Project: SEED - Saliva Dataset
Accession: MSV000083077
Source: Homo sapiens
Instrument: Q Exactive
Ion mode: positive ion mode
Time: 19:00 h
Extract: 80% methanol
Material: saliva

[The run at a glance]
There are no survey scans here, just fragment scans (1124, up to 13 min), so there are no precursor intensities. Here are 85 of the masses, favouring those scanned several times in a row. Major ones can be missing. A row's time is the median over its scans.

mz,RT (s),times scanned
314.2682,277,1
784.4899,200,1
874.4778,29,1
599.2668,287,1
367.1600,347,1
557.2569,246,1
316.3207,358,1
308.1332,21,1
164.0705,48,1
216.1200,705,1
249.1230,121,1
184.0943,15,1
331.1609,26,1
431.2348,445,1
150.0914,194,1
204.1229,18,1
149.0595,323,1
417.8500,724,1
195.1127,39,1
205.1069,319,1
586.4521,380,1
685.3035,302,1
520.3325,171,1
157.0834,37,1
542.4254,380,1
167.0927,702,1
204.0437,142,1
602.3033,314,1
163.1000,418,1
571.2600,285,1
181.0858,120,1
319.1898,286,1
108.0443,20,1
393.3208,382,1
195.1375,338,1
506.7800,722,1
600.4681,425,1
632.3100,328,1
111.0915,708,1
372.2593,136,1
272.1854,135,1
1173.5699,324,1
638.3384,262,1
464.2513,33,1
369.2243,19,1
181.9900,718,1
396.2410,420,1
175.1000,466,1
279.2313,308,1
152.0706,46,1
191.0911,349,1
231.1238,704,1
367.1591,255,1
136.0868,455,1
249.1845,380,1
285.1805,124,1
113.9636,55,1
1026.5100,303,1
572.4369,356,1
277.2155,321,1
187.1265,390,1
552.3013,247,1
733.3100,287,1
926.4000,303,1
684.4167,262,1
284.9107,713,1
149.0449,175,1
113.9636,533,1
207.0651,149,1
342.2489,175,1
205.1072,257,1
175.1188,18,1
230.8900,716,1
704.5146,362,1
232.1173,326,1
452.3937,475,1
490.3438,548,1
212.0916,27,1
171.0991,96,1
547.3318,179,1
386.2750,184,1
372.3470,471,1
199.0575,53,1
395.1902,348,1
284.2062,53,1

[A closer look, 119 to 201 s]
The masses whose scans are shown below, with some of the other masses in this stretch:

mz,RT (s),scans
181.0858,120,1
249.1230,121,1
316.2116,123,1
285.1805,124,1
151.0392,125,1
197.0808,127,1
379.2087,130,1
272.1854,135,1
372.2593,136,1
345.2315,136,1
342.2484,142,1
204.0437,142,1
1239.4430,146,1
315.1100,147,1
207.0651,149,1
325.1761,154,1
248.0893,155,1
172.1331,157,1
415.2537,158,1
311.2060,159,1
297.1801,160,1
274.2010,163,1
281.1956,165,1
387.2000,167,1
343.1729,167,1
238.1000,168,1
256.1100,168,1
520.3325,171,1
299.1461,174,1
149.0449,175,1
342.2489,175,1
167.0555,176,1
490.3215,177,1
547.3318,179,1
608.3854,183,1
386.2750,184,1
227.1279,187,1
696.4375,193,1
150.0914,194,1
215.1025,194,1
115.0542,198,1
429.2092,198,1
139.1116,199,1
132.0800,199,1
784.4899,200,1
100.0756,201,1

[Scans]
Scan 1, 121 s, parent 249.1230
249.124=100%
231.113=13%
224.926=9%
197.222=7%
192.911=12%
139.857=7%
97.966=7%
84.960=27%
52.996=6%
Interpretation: Tentative composition C13H17N2O3+. This ion alone may not settle the call.

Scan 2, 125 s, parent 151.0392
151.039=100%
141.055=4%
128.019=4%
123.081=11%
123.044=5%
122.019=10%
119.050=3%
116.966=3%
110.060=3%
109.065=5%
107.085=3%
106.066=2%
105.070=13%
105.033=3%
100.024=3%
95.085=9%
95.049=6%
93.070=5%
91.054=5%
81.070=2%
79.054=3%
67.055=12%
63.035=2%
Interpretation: Composition C8H7O3+; not identified further. A better scan would help confirm this.

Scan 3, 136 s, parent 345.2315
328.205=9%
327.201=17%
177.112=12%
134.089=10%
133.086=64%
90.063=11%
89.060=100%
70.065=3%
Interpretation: [M+NH4]+ of C14H30O8, probably heptaethylene glycol, OCCOCCOCCOCCOCCOCCOCCO. Confidence 0.85. Class: Organooxygen compounds. The selected precursor is its M+1 isotope peak.

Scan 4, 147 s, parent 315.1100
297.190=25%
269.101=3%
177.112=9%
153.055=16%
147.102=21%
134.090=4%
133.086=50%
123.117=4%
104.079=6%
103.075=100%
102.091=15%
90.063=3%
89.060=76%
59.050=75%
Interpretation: Small ions: 153.055 C8H9O3+, 147.102 C7H15O3+, 133.086 C6H13O3+, 103.075 C5H11O2+, 102.091 C5H12NO+, 89.060 C4H9O2+, 59.050 C3H7O+. Formula candidates: C14H20ClN2O4+ 0.36. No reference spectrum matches.

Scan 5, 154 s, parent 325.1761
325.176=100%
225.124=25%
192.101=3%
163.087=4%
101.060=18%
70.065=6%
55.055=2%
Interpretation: Formula candidates: C16H25N2O5+ 0.66. If right, neutral C16H24N2O5, [M+H]+. Assuming C16H25N2O5+: assigned product ions: 225.124 C11H17N2O3+, 192.101 C11H14NO2+, 163.087 C9H11N2O+, 101.060 C5H9O2+, 70.065 C4H8N+, 55.055 C4H7+. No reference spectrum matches.

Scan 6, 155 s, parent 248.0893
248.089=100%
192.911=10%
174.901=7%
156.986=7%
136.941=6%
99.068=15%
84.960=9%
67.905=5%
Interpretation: Composition C11H15NNaO4+; not identified further. This ion alone may not settle the call.

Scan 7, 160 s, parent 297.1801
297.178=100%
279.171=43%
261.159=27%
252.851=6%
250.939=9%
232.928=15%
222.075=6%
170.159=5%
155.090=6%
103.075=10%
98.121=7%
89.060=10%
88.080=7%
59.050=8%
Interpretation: Neutral losses: H2O to 279.171, 2 H2O to 261.159. Small ions: 103.075 C5H11O2+, 89.060 C4H9O2+. No formula scored well. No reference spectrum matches.

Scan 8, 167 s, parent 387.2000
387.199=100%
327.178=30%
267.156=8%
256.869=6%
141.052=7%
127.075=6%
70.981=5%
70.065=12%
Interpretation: Small ions: 127.075 C7H11O2+, 70.065 C4H8N+. No formula scored well. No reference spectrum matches.

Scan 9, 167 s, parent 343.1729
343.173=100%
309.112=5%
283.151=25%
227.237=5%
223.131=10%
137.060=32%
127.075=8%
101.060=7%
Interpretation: Neutral losses: C2H4O2 to 283.151. Small ions: 127.075 C7H11O2+, 101.060 C5H9O2+. Formula candidates: C15H28NaO7+ 0.23. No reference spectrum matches.

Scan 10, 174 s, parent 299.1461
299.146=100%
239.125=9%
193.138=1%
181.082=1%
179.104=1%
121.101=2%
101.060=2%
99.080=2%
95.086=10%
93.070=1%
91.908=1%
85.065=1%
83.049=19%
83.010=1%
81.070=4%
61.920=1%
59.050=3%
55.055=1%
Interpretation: Neutral losses: C2H4O2 to 239.125. Small ions: 121.101 C9H13+, 101.060 C5H9O2+, 99.080 C6H11O+, 95.086 C7H11+, 93.070 C7H9+, 85.065 C5H9O+, 83.049 C5H7O+, 81.070 C6H9+, 59.050 C3H7O+, 55.055 C4H7+. Formula candidates: C13H24NaO6+ 0.28. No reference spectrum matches.

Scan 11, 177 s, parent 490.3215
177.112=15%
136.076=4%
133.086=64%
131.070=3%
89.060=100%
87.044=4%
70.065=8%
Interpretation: Ion C21H48NO11+, likely [M+NH4]+ of C21H44O11; structure open. Confidence 0.98. Class: Organooxygen compounds.
Fragment ions: 87.044: C4H7O2+ | 89.060: C4H9O2+ | 133.086: C6H13O3+ | 177.112: C8H17O4+

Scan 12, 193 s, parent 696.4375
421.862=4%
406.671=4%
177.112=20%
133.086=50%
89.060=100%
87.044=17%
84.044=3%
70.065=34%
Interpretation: Composition C30H66NO16+; not identified further. Confidence 0.99. Class: Organooxygen compounds.
Fragment ions: 87.044: C4H7O2+ | 89.060: C4H9O2+ | 133.086: C6H13O3+ | 177.112: C8H17O4+

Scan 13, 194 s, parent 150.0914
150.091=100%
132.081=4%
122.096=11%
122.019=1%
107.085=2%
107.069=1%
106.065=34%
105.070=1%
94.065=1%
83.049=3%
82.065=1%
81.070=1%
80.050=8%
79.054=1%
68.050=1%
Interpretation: Composition C9H12NO+; not identified further. Confidence 1.00.
Fragment ions: 79.054: C6H7+ (C3H5NO lost) | 80.050: C5H6N+ (C4H6O lost) | 83.049: C5H7O+ (C4H5N lost) | 94.065: C6H8N+ (C3H4O lost) | 106.065: C7H8N+ (C2H4O lost) | 107.085: C8H11+ (HNCO lost) | 122.096: C8H12N+ (CO lost) | 132.081: C9H10N+ (H2O lost) | 150.091: C9H12NO+ (precursor)

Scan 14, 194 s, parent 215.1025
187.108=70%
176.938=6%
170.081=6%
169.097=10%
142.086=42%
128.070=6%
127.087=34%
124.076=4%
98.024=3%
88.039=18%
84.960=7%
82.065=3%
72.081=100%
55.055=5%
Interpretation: Ion C9H15N2O4+, likely [M+H]+ of C9H14N2O4; structure open. Confidence 0.77.
Fragment ions: 55.055: C4H7+ | 72.081: C4H10N+ | 88.039: C3H6NO2+ | 127.087: C6H11N2O+ (C3H4O3 lost) | 128.070: C6H10NO2+ (C3H5NO2 lost) | 142.086: C7H12NO2+ (C2H3NO2 lost) | 169.097: C8H13N2O2+ (CH2O2 lost) | 170.081: C8H12NO3+ (CH3NO lost) | 187.108: C8H15N2O3+ (CO lost)
Structure candidates, most likely first: Cairomycin A, CC(C)C1NC(=O)C(CC(=O)O)NC1=O as [M+H]+ 6% | Aspartyl-Valine, CC(C)C(NC(=O)C(N)CC(=O)O)C(=O)O as [M+H-H2O]+ 6% | not listed 88%

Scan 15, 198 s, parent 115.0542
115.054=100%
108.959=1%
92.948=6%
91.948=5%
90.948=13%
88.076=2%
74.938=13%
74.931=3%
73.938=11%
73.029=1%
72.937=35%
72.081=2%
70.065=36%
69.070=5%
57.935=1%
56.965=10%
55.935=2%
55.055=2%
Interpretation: No formula scored well. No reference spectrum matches.

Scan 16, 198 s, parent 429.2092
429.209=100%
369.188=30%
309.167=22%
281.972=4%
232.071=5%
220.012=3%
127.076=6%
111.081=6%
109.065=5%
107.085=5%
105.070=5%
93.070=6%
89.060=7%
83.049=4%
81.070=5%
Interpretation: Tentative composition C19H34NaO9+. Confidence 0.70.
Fragment ions: 81.070: C6H9+ | 83.049: C5H7O+ | 89.060: C4H9O2+ | 93.070: C7H9+ | 105.070: C8H9+ | 107.085: C8H11+ | 109.065: C7H9O+ | 111.081: C7H11O+ | 127.076: C7H11O2+ | 309.167: C15H26NaO5+ | 369.188: C17H30NaO7+ (C2H4O2 lost) | 429.209: C19H34NaO9+ (precursor)

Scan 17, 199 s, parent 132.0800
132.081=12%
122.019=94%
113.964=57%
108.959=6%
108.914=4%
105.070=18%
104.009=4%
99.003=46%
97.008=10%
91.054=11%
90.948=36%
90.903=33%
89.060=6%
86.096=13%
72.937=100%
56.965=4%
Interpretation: Tentative composition C9H10N+. Some main peaks are unassigned, so the spectrum may be mixed.

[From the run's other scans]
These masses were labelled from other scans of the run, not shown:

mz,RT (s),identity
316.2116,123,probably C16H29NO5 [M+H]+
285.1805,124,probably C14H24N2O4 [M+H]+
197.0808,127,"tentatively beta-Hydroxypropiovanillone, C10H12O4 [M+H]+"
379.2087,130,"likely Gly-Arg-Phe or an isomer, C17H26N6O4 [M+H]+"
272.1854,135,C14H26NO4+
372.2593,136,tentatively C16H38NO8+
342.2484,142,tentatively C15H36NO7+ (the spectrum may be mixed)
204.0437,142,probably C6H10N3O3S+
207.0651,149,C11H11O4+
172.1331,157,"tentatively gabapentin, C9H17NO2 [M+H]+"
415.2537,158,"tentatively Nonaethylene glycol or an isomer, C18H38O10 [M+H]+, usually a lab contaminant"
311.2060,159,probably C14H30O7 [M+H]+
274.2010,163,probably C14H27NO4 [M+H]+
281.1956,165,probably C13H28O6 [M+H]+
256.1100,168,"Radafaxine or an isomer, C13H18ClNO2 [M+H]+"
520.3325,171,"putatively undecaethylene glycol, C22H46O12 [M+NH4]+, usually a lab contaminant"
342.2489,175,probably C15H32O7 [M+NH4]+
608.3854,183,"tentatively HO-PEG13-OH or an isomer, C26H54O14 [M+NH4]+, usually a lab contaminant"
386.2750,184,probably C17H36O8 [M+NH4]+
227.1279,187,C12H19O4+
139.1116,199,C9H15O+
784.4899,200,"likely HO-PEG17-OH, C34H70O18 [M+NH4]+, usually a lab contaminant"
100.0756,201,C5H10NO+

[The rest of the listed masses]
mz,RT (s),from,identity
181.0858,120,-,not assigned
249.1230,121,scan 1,tentatively C13H17N2O3+
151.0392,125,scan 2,probably C8H7O3+
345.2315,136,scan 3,perhaps an isotope peak of C14H34NO8+
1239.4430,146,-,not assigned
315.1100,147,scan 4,not assigned
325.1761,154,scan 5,not assigned
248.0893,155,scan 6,probably C11H15NNaO4+
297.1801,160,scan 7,not assigned
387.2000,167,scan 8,not assigned
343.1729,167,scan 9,not assigned
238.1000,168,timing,probably [M+H-H2O]+ of the molecule that gives 256.1100 (Radafaxine or an isomer)
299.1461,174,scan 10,not assigned
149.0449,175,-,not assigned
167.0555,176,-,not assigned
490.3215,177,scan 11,probably C21H44O11 [M+NH4]+
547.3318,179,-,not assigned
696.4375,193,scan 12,"C30H66NO16+, in a PEG-type series, so probably a contaminant"
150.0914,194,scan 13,C9H12NO+
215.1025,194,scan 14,probably C9H14N2O4 [M+H]+
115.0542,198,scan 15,not assigned
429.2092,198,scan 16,tentatively C19H34NaO9+
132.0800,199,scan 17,tentatively C9H10N+ (the spectrum may be mixed)

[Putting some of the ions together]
- At 168 s, 2 masses probably come from one molecule, Radafaxine or an isomer (C13H18ClNO2): 256.1100 [M+H]+ and 238.1000 [M+H-H2O]+.